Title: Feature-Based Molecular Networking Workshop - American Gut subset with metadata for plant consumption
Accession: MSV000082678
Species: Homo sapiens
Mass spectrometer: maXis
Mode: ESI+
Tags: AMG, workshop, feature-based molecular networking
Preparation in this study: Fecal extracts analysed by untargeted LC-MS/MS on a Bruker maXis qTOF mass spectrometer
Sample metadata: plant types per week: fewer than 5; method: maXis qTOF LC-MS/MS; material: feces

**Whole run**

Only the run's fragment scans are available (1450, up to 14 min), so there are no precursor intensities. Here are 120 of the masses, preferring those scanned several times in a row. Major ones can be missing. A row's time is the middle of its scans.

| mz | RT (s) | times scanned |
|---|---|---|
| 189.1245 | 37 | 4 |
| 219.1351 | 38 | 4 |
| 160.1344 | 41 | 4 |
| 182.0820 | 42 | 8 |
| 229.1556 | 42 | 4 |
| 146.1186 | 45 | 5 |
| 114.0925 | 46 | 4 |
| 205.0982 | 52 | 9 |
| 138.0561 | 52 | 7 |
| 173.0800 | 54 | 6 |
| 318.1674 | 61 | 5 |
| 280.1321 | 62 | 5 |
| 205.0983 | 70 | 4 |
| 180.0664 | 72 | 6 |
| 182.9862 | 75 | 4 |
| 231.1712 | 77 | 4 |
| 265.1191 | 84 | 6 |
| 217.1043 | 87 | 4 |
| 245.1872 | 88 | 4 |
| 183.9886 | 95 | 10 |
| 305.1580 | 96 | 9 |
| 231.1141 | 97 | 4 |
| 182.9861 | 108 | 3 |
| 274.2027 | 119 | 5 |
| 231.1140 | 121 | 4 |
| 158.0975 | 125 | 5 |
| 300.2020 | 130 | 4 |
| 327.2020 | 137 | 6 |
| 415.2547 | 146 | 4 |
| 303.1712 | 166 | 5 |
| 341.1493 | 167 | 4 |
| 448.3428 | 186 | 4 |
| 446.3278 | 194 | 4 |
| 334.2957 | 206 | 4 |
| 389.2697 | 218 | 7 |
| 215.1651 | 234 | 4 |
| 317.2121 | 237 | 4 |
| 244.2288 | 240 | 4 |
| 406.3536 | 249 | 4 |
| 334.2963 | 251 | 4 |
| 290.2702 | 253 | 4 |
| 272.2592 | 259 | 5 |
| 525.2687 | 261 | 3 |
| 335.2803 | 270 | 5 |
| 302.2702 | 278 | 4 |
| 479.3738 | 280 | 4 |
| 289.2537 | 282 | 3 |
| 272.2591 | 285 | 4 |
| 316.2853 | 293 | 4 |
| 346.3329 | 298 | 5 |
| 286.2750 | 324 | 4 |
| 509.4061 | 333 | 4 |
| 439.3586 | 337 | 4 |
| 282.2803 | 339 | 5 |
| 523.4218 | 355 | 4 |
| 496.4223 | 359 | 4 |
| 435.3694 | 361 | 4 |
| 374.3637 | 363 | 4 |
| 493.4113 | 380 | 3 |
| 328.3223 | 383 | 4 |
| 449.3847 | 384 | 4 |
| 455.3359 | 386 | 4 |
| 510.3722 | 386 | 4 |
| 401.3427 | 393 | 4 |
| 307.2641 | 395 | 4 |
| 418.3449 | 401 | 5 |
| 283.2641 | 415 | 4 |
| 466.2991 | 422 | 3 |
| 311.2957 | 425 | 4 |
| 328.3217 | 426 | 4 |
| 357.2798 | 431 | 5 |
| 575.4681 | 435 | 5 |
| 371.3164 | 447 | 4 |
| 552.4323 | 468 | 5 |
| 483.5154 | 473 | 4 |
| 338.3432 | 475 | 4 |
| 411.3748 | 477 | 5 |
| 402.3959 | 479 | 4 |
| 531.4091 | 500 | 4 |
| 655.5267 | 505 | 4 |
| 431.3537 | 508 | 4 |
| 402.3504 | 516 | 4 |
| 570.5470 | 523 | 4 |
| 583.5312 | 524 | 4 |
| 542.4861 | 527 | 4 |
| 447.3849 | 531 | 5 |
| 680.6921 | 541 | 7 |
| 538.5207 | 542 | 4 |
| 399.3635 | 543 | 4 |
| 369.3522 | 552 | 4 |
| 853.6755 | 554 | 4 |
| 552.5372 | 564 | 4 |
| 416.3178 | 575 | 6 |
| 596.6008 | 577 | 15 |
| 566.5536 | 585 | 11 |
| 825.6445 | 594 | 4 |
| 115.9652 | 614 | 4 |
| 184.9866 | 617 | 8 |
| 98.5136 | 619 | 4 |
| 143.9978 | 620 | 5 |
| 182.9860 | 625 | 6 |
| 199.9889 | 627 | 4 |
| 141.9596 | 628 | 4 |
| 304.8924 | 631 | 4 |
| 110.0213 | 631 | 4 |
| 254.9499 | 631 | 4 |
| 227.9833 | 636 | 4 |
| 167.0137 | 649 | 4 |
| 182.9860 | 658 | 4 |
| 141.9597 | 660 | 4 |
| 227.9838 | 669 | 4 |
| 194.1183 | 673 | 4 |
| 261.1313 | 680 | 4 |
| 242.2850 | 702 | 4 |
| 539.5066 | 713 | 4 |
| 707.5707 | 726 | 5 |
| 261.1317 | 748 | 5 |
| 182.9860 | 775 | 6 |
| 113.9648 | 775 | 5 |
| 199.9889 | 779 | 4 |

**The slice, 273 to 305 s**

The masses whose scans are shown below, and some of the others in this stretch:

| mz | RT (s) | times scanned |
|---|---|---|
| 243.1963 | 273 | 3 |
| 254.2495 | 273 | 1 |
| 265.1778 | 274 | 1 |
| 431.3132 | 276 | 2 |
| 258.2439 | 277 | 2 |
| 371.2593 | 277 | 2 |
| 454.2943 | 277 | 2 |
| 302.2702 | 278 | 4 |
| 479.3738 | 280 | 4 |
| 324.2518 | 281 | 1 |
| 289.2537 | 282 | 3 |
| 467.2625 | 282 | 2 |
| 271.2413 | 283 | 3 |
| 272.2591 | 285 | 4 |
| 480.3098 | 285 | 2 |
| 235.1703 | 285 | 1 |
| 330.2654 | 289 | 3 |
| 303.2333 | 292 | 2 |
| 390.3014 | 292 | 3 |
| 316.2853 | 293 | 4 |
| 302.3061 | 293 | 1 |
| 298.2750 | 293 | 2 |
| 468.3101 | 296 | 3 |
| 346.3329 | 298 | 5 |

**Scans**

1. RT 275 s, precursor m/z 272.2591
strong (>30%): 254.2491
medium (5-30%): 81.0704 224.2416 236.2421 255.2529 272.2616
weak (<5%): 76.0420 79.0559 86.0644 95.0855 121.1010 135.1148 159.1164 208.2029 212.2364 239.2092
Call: C16H34NO2+; most likely C16H33NO2 as [M+H]+. No structure assigned. This scan alone may not settle the call.
Annotated peaks:
m/z 272.2616 C16H34NO2+ (precursor)
m/z 254.2491 C16H32NO+ (H2O lost)
m/z 81.0704 C6H9+
Ranked candidates for C16H33NO2 [M+H]+:
N-dodecyl-N-(2-hydroxyethyl)acetamide, CCCCCCCCCCCCN(CCO)C(C)=O: 0.13
CC(=O)NCCCCCCCCCCCCCCO (in silico): 0.03
not listed: 0.84

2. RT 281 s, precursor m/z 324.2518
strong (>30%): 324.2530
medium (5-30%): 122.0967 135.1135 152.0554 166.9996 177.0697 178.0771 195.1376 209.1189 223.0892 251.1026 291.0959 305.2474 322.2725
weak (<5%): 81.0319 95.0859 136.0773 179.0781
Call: Best ion formula, uncertain: C17H35NNaO3+. This ion alone may not settle the call.

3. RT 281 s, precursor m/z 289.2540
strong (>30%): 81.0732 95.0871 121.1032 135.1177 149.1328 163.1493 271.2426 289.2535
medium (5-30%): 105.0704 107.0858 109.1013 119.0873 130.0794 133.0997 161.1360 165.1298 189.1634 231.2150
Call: Composition C20H33O+; not identified further. Much of the strong signal is not assigned to this ion.

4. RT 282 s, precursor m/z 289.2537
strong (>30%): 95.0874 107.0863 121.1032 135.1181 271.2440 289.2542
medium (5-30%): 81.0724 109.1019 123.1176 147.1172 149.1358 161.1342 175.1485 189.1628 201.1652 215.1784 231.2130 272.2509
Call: C20H33O+; most likely C20H32O as [M+H]+. No structure assigned.
Annotated peaks:
m/z 289.2542 C20H33O+ (precursor)
m/z 272.2509 C20H32+•
m/z 271.2440 C20H31+ (H2O lost)
m/z 231.2130 C17H27+ (C3H6O lost)
m/z 201.1652 C15H21+ (C5H12O lost)
m/z 175.1485 C13H19+ (C7H14O lost)
m/z 161.1342 C12H17+ (C8H16O lost)
m/z 147.1172 C11H15+ (C9H18O lost)
m/z 135.1181 C10H15+ (C10H18O lost)
m/z 123.1176 C9H15+ (C11H18O lost)
m/z 109.1019 C8H13+ (C12H20O lost)
m/z 107.0863 C8H11+ (C12H22O lost)

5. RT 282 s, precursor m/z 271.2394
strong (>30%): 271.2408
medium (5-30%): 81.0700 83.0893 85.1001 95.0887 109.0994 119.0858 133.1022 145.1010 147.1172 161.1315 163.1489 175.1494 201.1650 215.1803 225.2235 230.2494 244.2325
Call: Comes out with scan 4, and together they fit one molecule, C20H32O, as [M+H]+ there and [M+H-H2O]+ here. Without that clue: By mass alone: 163.1489 C12H19+, 81.0700 C6H9+.

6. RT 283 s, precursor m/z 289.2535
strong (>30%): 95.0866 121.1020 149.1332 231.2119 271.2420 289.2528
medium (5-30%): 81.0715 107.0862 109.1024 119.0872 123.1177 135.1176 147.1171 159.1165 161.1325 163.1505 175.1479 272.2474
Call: C20H33O+; most likely C20H32O as [M+H]+. No structure assigned.
Annotated peaks:
m/z 289.2528 C20H33O+ (precursor)
m/z 271.2420 C20H31+ (H2O lost)
m/z 231.2119 C17H27+ (C3H6O lost)
m/z 161.1325 C12H17+ (C8H16O lost)
m/z 149.1332 C11H17+ (C9H16O lost)
m/z 147.1171 C11H15+ (C9H18O lost)
m/z 135.1176 C10H15+ (C10H18O lost)
m/z 123.1177 C9H15+ (C11H18O lost)
m/z 121.1020 C9H13+ (C11H20O lost)
m/z 119.0872 C9H11+ (C11H22O lost)
m/z 109.1024 C8H13+ (C12H20O lost)
m/z 107.0862 C8H11+ (C12H22O lost)
m/z 95.0866 C7H11+ (C13H22O lost)

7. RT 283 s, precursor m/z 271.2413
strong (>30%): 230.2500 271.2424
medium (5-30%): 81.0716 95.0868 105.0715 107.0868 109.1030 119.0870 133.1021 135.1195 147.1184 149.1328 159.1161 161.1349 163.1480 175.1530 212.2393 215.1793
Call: Elutes with scan 4, and the two masses fit one molecule, C20H32O, as [M+H]+ there and [M+H-H2O]+ here. So this ion is probably C20H31+.

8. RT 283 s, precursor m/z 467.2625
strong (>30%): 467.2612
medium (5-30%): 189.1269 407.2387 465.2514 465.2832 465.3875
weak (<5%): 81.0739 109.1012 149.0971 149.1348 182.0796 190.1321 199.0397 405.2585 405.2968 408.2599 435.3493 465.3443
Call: Best ion formula, uncertain: C23H40NaO8+.

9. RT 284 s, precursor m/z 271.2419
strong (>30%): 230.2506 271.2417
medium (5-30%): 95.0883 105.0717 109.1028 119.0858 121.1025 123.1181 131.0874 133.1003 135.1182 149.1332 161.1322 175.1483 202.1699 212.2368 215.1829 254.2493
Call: Comes out with scan 4, and together they fit one molecule, C20H32O, as [M+H]+ there and [M+H-H2O]+ here. Without that clue: By mass alone: 149.1332 C11H17+, 135.1182 C10H15+, 123.1181 C9H15+, 121.1025 C9H13+, 119.0858 C9H11+.

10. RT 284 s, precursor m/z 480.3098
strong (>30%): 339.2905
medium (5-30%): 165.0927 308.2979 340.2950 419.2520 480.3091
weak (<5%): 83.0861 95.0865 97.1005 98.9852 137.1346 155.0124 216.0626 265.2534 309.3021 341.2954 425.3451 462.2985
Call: LPE 18:1, C23H46NO7P, [M+H]+; lysophosphatidylethanolamine by its class-specific fragments. The chain is known only by its carbons and double bonds.
Annotated peaks:
m/z 480.3091 C23H47NO7P+ (precursor)
m/z 339.2905 C21H39O3+ (C2H8NO4P lost)
m/z 308.2979 C20H38NO+ (C3H9O6P lost)
m/z 265.2534 C18H33O+
m/z 165.0927 C10H13O2+
m/z 98.9852 H4O4P+
m/z 95.0865 C7H11+

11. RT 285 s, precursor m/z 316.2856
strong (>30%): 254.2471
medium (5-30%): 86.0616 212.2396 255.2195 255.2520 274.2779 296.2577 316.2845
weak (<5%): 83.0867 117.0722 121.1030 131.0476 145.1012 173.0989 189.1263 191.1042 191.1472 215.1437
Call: Best ion formula, uncertain: C18H38NO3+. This scan alone may not settle the call.

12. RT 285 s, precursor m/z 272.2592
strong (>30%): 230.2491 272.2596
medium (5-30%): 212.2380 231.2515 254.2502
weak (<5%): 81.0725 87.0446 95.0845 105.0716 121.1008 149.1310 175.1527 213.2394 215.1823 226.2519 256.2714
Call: Best ion formula, uncertain: C16H34NO2+. The call may need more than this one scan.
Annotated peaks:
m/z 272.2596 C16H34NO2+ (precursor)
m/z 254.2502 C16H32NO+ (H2O lost)
m/z 230.2491 C14H32NO+ (C2H2O lost)
m/z 212.2380 C14H30N+ (C2H4O2 lost)
m/z 87.0446 C4H7O2+ (C12H27N lost)

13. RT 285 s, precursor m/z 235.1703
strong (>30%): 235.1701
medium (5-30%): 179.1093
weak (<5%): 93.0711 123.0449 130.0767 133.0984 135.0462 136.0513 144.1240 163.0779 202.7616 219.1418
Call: Best ion formula, uncertain: C15H23O2+. This scan alone may not settle the call.

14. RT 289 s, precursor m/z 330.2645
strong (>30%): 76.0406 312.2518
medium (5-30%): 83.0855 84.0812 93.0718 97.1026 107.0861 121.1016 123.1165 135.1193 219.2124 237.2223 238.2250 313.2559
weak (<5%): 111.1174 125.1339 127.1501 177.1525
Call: Likely 3-hydroxyhexadecanoyl glycine, CCCCCCCCCCCCCC(O)CC(=O)NCC(=O)O or a close isomer (C18H35NO4, [M+H]+). Likely class: Carboxylic acids and derivatives.
Annotated peaks:
m/z 237.2223 C16H29O+ (C2H7NO3 lost)
m/z 219.2124 C16H27+
m/z 125.1339 C9H17+
m/z 121.1016 C9H13+
m/z 111.1174 C8H15+
m/z 107.0861 C8H11+
m/z 97.1026 C7H13+
m/z 84.0812 C5H10N+
m/z 83.0855 C6H11+
m/z 76.0406 C2H6NO2+

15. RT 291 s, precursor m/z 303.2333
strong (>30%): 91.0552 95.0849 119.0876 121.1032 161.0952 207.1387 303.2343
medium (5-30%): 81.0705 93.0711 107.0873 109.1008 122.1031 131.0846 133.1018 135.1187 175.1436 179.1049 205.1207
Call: Composition C20H31O2+; not identified further.

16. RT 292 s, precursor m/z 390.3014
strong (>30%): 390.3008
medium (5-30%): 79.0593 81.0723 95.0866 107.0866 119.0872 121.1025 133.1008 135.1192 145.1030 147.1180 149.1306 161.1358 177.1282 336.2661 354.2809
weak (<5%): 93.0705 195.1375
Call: Composition C24H40NO3+; not identified further.

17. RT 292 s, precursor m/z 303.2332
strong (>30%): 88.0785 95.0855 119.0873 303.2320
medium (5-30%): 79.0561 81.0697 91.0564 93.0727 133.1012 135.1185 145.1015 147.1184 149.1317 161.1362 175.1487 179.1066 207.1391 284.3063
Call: Composition C20H31O2+; not identified further.

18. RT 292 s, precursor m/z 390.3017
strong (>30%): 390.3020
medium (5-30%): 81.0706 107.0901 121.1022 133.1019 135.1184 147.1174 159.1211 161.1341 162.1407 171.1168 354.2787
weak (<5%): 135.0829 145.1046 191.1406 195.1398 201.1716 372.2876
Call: Composition C24H40NO3+; not identified further.

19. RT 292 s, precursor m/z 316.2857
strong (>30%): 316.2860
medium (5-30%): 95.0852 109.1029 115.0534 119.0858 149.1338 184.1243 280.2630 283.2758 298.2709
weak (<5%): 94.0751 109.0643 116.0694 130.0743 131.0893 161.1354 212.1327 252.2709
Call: Best ion formula, uncertain: C18H38NO3+.

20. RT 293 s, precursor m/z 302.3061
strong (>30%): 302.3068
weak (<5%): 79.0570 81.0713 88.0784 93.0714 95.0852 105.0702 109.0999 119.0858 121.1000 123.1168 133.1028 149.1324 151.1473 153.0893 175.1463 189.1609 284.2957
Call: Best ion formula, uncertain: C18H40NO2+.

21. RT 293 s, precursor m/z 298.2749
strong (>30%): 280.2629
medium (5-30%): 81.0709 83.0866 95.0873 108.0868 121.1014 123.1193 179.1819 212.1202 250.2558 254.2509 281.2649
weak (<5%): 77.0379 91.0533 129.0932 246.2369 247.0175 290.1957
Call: Composition C18H36NO2+; not identified further.

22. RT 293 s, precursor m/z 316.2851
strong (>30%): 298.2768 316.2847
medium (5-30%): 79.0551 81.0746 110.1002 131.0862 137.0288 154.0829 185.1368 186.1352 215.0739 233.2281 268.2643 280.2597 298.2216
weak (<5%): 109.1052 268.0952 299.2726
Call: Composition C18H38NO3+; not identified further.

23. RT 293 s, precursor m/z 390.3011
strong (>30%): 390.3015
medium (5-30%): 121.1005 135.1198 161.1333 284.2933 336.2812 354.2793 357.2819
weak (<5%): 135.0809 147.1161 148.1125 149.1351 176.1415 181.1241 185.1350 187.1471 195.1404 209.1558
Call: Composition C24H40NO3+; not identified further.

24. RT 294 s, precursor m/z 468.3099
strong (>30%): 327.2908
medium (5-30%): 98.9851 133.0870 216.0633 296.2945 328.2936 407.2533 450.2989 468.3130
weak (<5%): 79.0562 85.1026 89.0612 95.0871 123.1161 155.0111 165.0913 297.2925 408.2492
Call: Fragments are those of a lysophosphatidylethanolamine. Mass fits LPE 17:0, C22H46NO7P, as [M+H]+. Branching and the place of the chain on the backbone are not determined.
Annotated peaks:
m/z 468.3130 C22H47NO7P+ (precursor)
m/z 450.2989 C22H45NO6P+ (H2O lost)
m/z 327.2908 C20H39O3+ (C2H8NO4P lost)
m/z 216.0633 C5H15NO6P+
m/z 133.0870 C6H13O3+
m/z 98.9851 H4O4P+
m/z 85.1026 C6H13+

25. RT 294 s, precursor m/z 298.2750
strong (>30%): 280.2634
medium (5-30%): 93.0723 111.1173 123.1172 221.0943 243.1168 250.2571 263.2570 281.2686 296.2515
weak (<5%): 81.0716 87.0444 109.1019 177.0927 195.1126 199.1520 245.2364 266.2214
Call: Composition C18H36NO2+; not identified further.

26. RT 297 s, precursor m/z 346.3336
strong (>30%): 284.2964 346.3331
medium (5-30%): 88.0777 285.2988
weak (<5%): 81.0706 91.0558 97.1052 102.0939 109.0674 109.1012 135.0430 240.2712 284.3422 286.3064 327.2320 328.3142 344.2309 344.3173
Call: Best ion formula, uncertain: C20H44NO3+.
Annotated peaks:
m/z 346.3331 C20H44NO3+ (precursor)
m/z 284.2964 C18H38NO+ (C2H6O2 lost)
m/z 240.2712 C16H34N+ (C4H10O3 lost)

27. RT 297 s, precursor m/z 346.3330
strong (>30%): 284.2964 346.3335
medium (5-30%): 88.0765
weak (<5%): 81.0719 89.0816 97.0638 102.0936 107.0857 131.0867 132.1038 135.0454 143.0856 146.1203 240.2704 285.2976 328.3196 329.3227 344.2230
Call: Best ion formula, uncertain: C20H44NO3+. This scan alone may not settle the call.
Annotated peaks:
m/z 346.3335 C20H44NO3+ (precursor)
m/z 284.2964 C18H38NO+ (C2H6O2 lost)
m/z 240.2704 C16H34N+ (C4H10O3 lost)
m/z 88.0765 C4H10NO+

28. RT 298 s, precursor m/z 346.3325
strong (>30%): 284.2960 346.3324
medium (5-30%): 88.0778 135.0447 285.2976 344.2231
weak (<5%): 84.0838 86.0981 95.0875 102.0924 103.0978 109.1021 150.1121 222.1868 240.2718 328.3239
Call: Best ion formula, uncertain: C20H44NO3+. This scan alone may not settle the call.
Annotated peaks:
m/z 346.3324 C20H44NO3+ (precursor)
m/z 328.3239 C20H42NO2+ (H2O lost)
m/z 284.2960 C18H38NO+ (C2H6O2 lost)
m/z 102.0924 C5H12NO+

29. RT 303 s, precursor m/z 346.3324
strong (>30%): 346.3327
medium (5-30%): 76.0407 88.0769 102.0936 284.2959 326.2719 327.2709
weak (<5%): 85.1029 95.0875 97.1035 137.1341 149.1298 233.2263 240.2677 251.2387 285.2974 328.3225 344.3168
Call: C20H44NO3+; most likely C20H43NO3 as [M+H]+. No structure assigned.
Annotated peaks:
m/z 346.3327 C20H44NO3+ (precursor)
m/z 328.3225 C20H42NO2+ (H2O lost)
m/z 284.2959 C18H38NO+ (C2H6O2 lost)
m/z 251.2387 C17H31O+
m/z 137.1341 C10H17+
m/z 88.0769 C4H10NO+
m/z 76.0407 C2H6NO2+

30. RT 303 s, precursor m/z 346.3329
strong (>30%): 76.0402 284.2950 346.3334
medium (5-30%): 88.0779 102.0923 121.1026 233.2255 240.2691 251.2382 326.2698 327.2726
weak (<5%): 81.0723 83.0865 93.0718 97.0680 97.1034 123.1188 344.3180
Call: C20H44NO3+; most likely C20H43NO3 as [M+H]+. No structure assigned.
Annotated peaks:
m/z 346.3334 C20H44NO3+ (precursor)
m/z 284.2950 C18H38NO+ (C2H6O2 lost)
m/z 251.2382 C17H31O+
m/z 240.2691 C16H34N+ (C4H10O3 lost)
m/z 121.1026 C9H13+
m/z 102.0923 C5H12NO+
m/z 83.0865 C6H11+
m/z 76.0402 C2H6NO2+

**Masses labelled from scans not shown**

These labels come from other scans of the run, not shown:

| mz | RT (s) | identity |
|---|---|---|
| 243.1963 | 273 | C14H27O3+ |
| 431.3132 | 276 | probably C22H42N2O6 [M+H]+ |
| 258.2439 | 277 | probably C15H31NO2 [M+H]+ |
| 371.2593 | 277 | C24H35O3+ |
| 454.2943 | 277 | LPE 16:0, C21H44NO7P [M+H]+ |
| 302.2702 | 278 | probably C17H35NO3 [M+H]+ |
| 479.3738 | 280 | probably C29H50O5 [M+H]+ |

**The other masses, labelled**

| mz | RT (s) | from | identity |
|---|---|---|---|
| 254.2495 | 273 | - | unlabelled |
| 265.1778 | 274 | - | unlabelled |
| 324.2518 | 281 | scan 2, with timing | probably [M+Na]+ of the molecule that gives 302.2702 (C17H35NO3) |
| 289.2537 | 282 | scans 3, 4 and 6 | probably C20H32O [M+H]+ |
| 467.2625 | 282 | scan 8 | tentatively C23H40NaO8+ |
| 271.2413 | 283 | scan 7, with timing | probably [M+H-H2O]+ of the molecule that gives 289.2537 (C20H32O) |
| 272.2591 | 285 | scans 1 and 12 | probably C16H33NO2 [M+H]+ |
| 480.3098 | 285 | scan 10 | LPE 18:1, C23H46NO7P [M+H]+ |
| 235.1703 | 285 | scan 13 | tentatively C15H23O2+ |
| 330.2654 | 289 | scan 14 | likely 3-hydroxyhexadecanoyl glycine or an isomer, C18H35NO4 [M+H]+ |
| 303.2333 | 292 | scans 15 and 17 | probably C20H31O2+ |
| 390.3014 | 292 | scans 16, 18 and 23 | probably C24H40NO3+ |
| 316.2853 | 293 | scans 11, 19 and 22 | tentatively C18H38NO3+ |
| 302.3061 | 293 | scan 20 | tentatively C18H40NO2+ |
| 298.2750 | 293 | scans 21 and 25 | probably C18H36NO2+ |
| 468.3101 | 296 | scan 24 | LPE 17:0, C22H46NO7P [M+H]+ |
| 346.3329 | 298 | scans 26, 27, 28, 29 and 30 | probably C20H43NO3 [M+H]+ |

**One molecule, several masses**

- At 278 s, 2 masses probably come from one molecule, C17H35NO3: 302.2702 [M+H]+ and 324.2518 [M+Na]+.
- At 282 s, 2 masses probably come from one molecule, C20H32O: 289.2537 [M+H]+ and 271.2413 [M+H-H2O]+.